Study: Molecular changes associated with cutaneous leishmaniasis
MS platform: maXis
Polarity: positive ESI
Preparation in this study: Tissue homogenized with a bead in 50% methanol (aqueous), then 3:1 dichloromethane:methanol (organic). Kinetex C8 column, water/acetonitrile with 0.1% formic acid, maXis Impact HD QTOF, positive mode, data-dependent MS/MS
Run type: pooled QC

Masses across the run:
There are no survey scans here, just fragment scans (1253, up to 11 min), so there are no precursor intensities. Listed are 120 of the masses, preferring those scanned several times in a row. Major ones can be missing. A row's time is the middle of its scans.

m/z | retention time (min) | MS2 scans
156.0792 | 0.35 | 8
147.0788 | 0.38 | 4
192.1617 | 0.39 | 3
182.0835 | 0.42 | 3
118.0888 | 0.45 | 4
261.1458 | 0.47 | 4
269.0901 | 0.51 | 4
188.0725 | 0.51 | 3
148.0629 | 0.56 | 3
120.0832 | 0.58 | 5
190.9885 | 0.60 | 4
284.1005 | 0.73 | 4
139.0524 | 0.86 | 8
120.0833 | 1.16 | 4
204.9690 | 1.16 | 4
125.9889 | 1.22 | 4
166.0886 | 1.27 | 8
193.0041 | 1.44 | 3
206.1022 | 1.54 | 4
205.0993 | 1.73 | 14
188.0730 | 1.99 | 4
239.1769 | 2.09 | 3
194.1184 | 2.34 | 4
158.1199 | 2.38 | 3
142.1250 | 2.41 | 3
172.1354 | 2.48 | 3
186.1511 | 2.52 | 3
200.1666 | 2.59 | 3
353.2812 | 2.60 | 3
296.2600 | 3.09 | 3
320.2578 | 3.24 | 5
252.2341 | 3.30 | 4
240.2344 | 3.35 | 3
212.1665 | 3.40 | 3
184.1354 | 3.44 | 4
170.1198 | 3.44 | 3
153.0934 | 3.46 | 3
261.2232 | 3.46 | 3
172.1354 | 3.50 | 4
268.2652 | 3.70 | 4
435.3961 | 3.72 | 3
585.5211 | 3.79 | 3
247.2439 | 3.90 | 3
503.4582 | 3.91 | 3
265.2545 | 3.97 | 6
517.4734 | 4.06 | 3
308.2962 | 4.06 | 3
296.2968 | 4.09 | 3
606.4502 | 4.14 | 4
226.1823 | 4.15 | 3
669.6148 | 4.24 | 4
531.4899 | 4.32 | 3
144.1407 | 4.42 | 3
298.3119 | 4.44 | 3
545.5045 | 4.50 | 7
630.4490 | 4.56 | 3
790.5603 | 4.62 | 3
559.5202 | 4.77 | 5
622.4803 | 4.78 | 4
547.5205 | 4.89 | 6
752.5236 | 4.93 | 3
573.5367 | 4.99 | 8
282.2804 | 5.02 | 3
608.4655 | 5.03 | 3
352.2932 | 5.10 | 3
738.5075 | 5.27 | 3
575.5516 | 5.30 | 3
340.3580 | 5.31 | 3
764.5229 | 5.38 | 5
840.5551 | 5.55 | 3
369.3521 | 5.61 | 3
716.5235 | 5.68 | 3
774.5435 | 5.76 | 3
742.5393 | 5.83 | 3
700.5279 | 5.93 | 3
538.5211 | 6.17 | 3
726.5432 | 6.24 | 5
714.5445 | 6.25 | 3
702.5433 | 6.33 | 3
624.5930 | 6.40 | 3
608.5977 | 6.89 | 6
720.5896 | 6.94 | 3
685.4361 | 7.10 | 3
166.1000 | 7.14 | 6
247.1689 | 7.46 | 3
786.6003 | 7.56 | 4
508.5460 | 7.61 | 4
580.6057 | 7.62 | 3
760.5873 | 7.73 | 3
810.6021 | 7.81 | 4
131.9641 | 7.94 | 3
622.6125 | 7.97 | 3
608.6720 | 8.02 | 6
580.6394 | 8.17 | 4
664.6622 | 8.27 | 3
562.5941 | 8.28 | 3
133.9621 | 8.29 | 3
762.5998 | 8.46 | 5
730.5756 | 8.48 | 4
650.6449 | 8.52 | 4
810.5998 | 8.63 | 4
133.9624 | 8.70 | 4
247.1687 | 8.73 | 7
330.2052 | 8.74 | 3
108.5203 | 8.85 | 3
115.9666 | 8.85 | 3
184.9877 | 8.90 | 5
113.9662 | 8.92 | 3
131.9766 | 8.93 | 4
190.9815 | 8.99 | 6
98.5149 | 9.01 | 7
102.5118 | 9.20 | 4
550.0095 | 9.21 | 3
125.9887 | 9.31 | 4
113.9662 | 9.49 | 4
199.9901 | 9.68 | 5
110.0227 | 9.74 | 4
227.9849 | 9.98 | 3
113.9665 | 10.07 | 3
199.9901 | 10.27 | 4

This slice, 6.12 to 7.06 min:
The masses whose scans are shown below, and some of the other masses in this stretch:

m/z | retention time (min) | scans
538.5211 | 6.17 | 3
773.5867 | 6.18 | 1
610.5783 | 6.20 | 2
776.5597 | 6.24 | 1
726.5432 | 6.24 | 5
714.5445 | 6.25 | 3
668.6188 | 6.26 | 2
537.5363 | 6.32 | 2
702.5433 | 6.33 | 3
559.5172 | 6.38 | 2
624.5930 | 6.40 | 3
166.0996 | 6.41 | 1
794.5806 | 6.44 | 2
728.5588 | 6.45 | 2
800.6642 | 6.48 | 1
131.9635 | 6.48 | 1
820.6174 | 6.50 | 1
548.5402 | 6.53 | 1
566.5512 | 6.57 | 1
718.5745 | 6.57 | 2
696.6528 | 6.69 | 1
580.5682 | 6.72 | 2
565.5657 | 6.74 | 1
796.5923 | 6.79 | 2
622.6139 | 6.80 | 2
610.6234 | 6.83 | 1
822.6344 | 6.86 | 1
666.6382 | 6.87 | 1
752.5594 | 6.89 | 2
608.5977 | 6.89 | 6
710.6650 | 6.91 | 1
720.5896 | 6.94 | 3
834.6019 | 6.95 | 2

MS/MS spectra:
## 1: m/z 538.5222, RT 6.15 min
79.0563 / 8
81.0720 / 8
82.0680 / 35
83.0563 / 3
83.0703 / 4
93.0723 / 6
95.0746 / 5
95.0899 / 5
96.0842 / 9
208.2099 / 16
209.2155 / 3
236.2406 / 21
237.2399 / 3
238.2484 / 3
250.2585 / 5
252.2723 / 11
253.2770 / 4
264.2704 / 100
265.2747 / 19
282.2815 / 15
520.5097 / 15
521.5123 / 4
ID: ceramide; Cer 18:1;O2/16:0; C34H67NO3; [M+H]+.
Peaks: 264.2704: C18H34N+ | 282.2815: C18H36NO+ | 520.5097: C34H66NO2+ (H2O lost)

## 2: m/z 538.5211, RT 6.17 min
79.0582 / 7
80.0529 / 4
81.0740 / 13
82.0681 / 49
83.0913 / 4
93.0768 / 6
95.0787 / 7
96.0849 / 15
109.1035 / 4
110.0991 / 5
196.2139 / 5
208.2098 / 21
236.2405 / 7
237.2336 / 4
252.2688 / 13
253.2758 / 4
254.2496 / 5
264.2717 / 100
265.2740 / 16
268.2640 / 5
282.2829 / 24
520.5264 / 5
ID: A weak lead: Cer 34:1;O2, C34H67NO3, [M+H]+. Much of the strong signal is not assigned to this ion.

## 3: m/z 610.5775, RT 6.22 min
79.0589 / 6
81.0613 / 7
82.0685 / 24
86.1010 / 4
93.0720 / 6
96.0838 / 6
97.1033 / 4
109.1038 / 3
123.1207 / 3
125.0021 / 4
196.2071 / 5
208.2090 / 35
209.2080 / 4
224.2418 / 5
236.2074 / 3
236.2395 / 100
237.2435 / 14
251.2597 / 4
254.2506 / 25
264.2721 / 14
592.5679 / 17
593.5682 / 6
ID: C38H76NO4+; most likely C38H75NO4 as [M+H]+. No structure assigned.
Peaks: 196.2071: C13H26N+ | 236.2395: C16H30N+ | 592.5679: C38H74NO3+ (H2O lost)

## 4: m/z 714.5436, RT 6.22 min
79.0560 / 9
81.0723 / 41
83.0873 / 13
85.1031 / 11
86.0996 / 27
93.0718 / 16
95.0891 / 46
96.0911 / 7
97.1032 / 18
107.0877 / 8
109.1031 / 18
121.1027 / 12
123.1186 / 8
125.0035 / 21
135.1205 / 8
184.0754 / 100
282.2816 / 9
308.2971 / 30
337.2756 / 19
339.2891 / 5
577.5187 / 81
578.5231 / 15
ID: Lipid: PC O-32:3 (C40H76NO7P, [M+H]+).
Peaks: 121.1027: C9H13+ | 184.0754: C12H10NO+ | 282.2816: C18H36NO+ | 308.2971: C20H38NO+ | 337.2756: C21H37O3+ | 339.2891: C21H39O3+ | 577.5187: C37H69O4+

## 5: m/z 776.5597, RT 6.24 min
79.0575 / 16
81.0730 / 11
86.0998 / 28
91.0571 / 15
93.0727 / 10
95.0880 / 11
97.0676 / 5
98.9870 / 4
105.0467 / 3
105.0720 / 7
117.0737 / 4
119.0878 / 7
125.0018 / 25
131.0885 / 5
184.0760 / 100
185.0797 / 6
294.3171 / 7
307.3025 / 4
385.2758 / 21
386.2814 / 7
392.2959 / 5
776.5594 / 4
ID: Ion formula probably C45H79NO7P+.
Peaks: 184.0760: C12H10NO+ | 294.3171: C20H40N+ | 385.2758: C25H37O3+ | 776.5594: precursor

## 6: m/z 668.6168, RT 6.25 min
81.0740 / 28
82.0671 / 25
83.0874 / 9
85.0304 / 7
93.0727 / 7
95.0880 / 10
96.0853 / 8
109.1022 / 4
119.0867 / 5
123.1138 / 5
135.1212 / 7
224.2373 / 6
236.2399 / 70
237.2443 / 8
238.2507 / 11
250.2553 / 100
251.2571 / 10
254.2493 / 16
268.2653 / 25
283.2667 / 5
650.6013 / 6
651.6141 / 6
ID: Ion formula probably C41H82NO5+. This scan alone may not settle the call.
Peaks: 109.1022: C8H13+ | 119.0867: C9H11+ | 224.2373: C15H30N+ | 250.2553: C17H32N+ | 254.2493: C16H32NO+ | 268.2653: C17H34NO+

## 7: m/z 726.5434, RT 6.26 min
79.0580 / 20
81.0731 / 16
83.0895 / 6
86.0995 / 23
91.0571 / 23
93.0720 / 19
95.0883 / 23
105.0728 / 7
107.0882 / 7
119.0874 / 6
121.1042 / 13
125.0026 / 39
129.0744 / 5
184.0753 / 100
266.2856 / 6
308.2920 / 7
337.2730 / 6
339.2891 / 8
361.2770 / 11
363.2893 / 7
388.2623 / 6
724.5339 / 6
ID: The ion is C41H77NO7P+.
Peaks: 184.0753: C12H10NO+ | 266.2856: C18H36N+ | 337.2730: C21H37O3+ | 339.2891: C21H39O3+ | 363.2893: C23H39O3+

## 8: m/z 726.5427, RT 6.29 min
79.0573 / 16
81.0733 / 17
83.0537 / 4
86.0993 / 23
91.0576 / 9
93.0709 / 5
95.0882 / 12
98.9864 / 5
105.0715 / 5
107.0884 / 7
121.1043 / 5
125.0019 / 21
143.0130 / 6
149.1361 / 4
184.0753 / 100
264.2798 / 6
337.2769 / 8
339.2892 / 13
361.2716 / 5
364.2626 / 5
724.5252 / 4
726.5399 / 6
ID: Ion formula probably C41H77NO7P+.
Peaks: 93.0709: C7H9+ | 184.0753: C12H10NO+ | 339.2892: C21H39O3+ | 361.2716: C23H37O3+ | 726.5399: precursor

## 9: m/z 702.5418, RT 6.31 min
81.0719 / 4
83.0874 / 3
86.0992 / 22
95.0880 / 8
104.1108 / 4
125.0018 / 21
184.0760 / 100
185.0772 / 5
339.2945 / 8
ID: C39H77NO7P+; most likely C39H76NO7P as [M+H]+. No structure assigned. This scan alone may not settle the call.
Peaks: 184.0760: C12H10NO+

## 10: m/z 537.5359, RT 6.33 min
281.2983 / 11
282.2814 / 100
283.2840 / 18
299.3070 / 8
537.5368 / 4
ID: Ion formula probably C34H69N2O2+. This ion alone may not settle the call.
Peaks: 282.2814: C18H36NO+ | 299.3070: C18H39N2O+ | 537.5368: precursor

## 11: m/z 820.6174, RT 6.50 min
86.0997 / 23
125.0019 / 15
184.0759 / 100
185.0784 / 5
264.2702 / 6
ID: C48H87NO7P+; most likely C48H86NO7P as [M+H]+. No structure assigned. This scan alone may not settle the call.
Peaks: 184.0759: C12H10NO+ | 264.2702: C18H34N+

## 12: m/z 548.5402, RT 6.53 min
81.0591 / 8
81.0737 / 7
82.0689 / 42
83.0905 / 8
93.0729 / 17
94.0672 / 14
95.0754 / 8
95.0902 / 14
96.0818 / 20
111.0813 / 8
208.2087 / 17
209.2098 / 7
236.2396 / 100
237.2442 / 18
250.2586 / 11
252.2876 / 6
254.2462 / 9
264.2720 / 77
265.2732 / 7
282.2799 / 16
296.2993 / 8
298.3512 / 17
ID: Fragments are those of a ceramide. Mass fits Cer 36:1;O2, C36H71NO3, as [M+H-H2O]+.
Peaks: 96.0818: C6H10N+ | 111.0813: C7H11O+ | 236.2396: C16H30N+ | 282.2799: C18H36NO+

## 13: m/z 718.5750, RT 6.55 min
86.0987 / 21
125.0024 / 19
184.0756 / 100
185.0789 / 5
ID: Lipid: PC O-32:1 (C40H80NO7P, [M+H]+).
Peaks: 184.0756: C12H10NO+

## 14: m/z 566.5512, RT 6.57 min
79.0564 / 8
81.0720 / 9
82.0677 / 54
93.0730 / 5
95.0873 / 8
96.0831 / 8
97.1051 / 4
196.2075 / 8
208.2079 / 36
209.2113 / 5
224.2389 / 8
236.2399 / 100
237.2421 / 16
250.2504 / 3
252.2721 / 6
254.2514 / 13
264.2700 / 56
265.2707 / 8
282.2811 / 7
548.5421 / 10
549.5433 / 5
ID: Elutes with scan 12, and the two masses fit one molecule, C36H71NO3, as [M+H-H2O]+ there and [M+H]+ here. ceramide; Cer 36:1;O2; C36H71NO3; [M+H]+.
Peaks: 196.2075: C13H26N+ | 208.2079: C14H26N+ | 224.2389: C15H30N+ | 264.2700: C18H34N+ | 282.2811: C18H36NO+ | 548.5421: C36H70NO2+ (H2O lost)

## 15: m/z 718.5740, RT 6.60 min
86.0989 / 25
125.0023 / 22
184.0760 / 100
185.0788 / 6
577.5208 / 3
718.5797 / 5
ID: C40H81NO7P+; most likely C40H80NO7P as [M+H]+. No structure assigned. Class: Glycerophospholipids.
Peaks: 184.0760: C12H10NO+ | 718.5797: precursor

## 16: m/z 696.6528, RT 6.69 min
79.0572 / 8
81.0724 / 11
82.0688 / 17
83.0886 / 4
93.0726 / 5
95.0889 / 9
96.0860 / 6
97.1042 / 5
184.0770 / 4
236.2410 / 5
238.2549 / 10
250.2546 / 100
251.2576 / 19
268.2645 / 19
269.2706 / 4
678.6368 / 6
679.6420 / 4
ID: C43H86NO5+; most likely C43H85NO5 as [M+H]+. No structure assigned. Class: Sphingolipids.
Peaks: 238.2549: C16H32N+ | 250.2546: C17H32N+ | 268.2645: C17H34NO+ | 678.6368: C43H84NO4+ (H2O lost)

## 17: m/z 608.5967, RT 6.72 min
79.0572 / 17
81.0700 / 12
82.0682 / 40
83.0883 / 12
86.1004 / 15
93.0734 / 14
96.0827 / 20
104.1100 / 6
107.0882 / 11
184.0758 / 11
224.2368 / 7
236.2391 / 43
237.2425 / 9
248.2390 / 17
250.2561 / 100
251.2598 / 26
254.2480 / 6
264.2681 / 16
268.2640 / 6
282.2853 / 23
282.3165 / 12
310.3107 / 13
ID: The ion is C39H78NO3+. Much of the strong signal is not assigned to this ion.

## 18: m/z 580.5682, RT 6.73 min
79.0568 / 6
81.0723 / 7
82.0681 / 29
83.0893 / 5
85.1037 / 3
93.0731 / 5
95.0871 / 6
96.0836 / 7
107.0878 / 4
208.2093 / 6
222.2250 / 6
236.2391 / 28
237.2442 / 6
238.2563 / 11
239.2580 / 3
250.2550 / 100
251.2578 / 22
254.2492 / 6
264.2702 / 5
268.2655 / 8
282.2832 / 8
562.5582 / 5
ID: C37H74NO3+; most likely C37H73NO3 as [M+H]+. No structure assigned.
Peaks: 236.2391: C16H30N+ | 250.2550: C17H32N+ | 254.2492: C16H32NO+ | 264.2702: C18H34N+ | 268.2655: C17H34NO+ | 562.5582: C37H72NO2+ (H2O lost)

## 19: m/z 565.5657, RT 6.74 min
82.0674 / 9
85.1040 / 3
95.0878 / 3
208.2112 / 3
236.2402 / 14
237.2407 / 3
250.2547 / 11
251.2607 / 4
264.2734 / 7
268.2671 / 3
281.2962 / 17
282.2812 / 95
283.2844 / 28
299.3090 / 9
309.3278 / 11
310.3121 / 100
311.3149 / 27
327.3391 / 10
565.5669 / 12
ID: [M+H]+ of C36H72N2O2; probably N-[2-(hexadecanoylamino)ethyl]octadecanamide, CCCCCCCCCCCCCCCCCC(=O)NCCNC(=O)CCCCCCCCCCCCCCC or a near isomer.
Peaks: 250.2547: C17H32N+ | 281.2962: C18H37N2+ | 282.2812: C18H36NO+ | 309.3278: C20H41N2+ | 310.3121: C20H40NO+ | 327.3391: C20H43N2O+ | 565.5669: precursor

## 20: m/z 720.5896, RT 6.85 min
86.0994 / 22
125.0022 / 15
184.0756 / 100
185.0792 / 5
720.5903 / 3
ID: Lipid: PC O-32:0 (C40H82NO7P, [M+H]+).
Peaks: 184.0756: C12H10NO+ | 720.5903: precursor

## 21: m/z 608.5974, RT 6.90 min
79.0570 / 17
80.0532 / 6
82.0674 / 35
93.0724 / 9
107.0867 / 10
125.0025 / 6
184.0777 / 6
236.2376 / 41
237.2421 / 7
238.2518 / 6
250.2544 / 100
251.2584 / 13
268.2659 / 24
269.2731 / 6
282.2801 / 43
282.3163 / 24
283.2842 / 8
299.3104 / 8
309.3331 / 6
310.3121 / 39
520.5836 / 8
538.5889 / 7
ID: C39H78NO3+; most likely C39H77NO3 as [M+H]+. No structure assigned.
Peaks: 107.0867: C8H11+ | 236.2376: C16H30N+ | 238.2518: C16H32N+ | 250.2544: C17H32N+ | 268.2659: C17H34NO+ | 282.2801: C18H36NO+ | 282.3163: C19H40N+ | 310.3121: C20H40NO+ | 520.5836: C36H74N+ (C3H4O3 lost) | 538.5889: C36H76NO+ (C3H2O2 lost)

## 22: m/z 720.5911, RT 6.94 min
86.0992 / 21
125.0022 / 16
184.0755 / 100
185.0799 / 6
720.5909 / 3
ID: Level 3: PC O-32:0 | C40H82NO7P | [M+H]+.
Peaks: 184.0755: C12H10NO+ | 720.5909: precursor

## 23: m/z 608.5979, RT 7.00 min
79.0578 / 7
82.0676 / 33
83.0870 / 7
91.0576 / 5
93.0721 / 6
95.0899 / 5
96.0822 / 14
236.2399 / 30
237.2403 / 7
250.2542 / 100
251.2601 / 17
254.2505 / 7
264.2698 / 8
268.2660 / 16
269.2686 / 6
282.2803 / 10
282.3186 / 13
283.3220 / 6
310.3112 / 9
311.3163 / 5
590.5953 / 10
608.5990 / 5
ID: C39H78NO3+; most likely C39H77NO3 as [M+H]+. No structure assigned. Class: Sphingolipids.
Peaks: 96.0822: C6H10N+ | 250.2542: C17H32N+ | 264.2698: C18H34N+ | 268.2660: C17H34NO+ | 282.2803: C18H36NO+ | 310.3112: C20H40NO+ | 608.5990: precursor

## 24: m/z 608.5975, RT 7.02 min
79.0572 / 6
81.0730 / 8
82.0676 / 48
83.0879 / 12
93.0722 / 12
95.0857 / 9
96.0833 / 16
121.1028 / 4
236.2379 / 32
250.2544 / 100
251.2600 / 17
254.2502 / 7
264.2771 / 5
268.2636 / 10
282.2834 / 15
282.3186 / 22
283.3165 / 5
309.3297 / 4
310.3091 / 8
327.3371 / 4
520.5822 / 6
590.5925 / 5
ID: C39H78NO3+; most likely C39H77NO3 as [M+H]+. No structure assigned.
Peaks: 95.0857: C7H11+ | 236.2379: C16H30N+ | 250.2544: C17H32N+ | 254.2502: C16H32NO+ | 268.2636: C17H34NO+ | 310.3091: C20H40NO+ | 520.5822: C36H74N+ (C3H4O3 lost) | 590.5925: C39H76NO2+ (H2O lost)

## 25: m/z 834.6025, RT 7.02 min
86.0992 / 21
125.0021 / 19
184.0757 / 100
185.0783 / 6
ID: phosphatidylcholine; PC 40:6; C48H84NO8P; [M+H]+.
Peaks: 184.0757: C12H10NO+

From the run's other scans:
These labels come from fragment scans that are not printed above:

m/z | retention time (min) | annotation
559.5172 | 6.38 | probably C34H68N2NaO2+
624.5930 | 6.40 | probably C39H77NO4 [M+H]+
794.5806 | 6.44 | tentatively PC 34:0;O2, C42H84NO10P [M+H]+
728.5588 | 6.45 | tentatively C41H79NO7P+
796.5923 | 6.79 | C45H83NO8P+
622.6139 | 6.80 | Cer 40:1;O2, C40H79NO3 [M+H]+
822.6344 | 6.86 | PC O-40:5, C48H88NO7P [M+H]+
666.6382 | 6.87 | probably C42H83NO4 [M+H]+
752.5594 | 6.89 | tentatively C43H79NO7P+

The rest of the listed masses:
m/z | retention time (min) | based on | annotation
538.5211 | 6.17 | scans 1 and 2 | Cer 18:1;O2/16:0, C34H67NO3 [M+H]+
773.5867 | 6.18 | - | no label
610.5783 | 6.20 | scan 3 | probably C38H75NO4 [M+H]+
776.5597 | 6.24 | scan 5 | tentatively C45H79NO7P+
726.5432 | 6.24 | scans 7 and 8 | C41H77NO7P+
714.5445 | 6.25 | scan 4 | PC O-32:3, C40H76NO7P [M+H]+
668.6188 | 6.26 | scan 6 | tentatively C41H82NO5+
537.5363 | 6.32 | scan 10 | tentatively C34H69N2O2+
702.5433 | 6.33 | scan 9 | probably C39H76NO7P [M+H]+
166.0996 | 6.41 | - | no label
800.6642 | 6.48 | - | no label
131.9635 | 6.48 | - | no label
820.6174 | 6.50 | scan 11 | probably C48H86NO7P [M+H]+
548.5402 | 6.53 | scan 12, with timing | probably [M+H-H2O]+ of the molecule that gives 566.5512 (Cer 36:1;O2)
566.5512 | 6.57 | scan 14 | Cer 36:1;O2, C36H71NO3 [M+H]+
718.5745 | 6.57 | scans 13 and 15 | PC O-32:1, C40H80NO7P [M+H]+
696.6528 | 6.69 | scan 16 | probably C43H85NO5 [M+H]+
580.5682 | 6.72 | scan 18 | probably C37H73NO3 [M+H]+
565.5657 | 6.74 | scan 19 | likely N-[2-(hexadecanoylamino)ethyl]octadecanamide or an isomer, C36H72N2O2 [M+H]+, usually a lab contaminant
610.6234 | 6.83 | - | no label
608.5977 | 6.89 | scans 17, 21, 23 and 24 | probably C39H77NO3 [M+H]+
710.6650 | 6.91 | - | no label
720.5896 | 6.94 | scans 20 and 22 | PC O-32:0, C40H82NO7P [M+H]+
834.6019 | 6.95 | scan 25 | PC 40:6, C48H84NO8P [M+H]+

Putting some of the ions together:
- At 6.57 min, 2 masses probably come from one molecule, Cer 36:1;O2 (C36H71NO3): 566.5512 [M+H]+ and 548.5402 [M+H-H2O]+.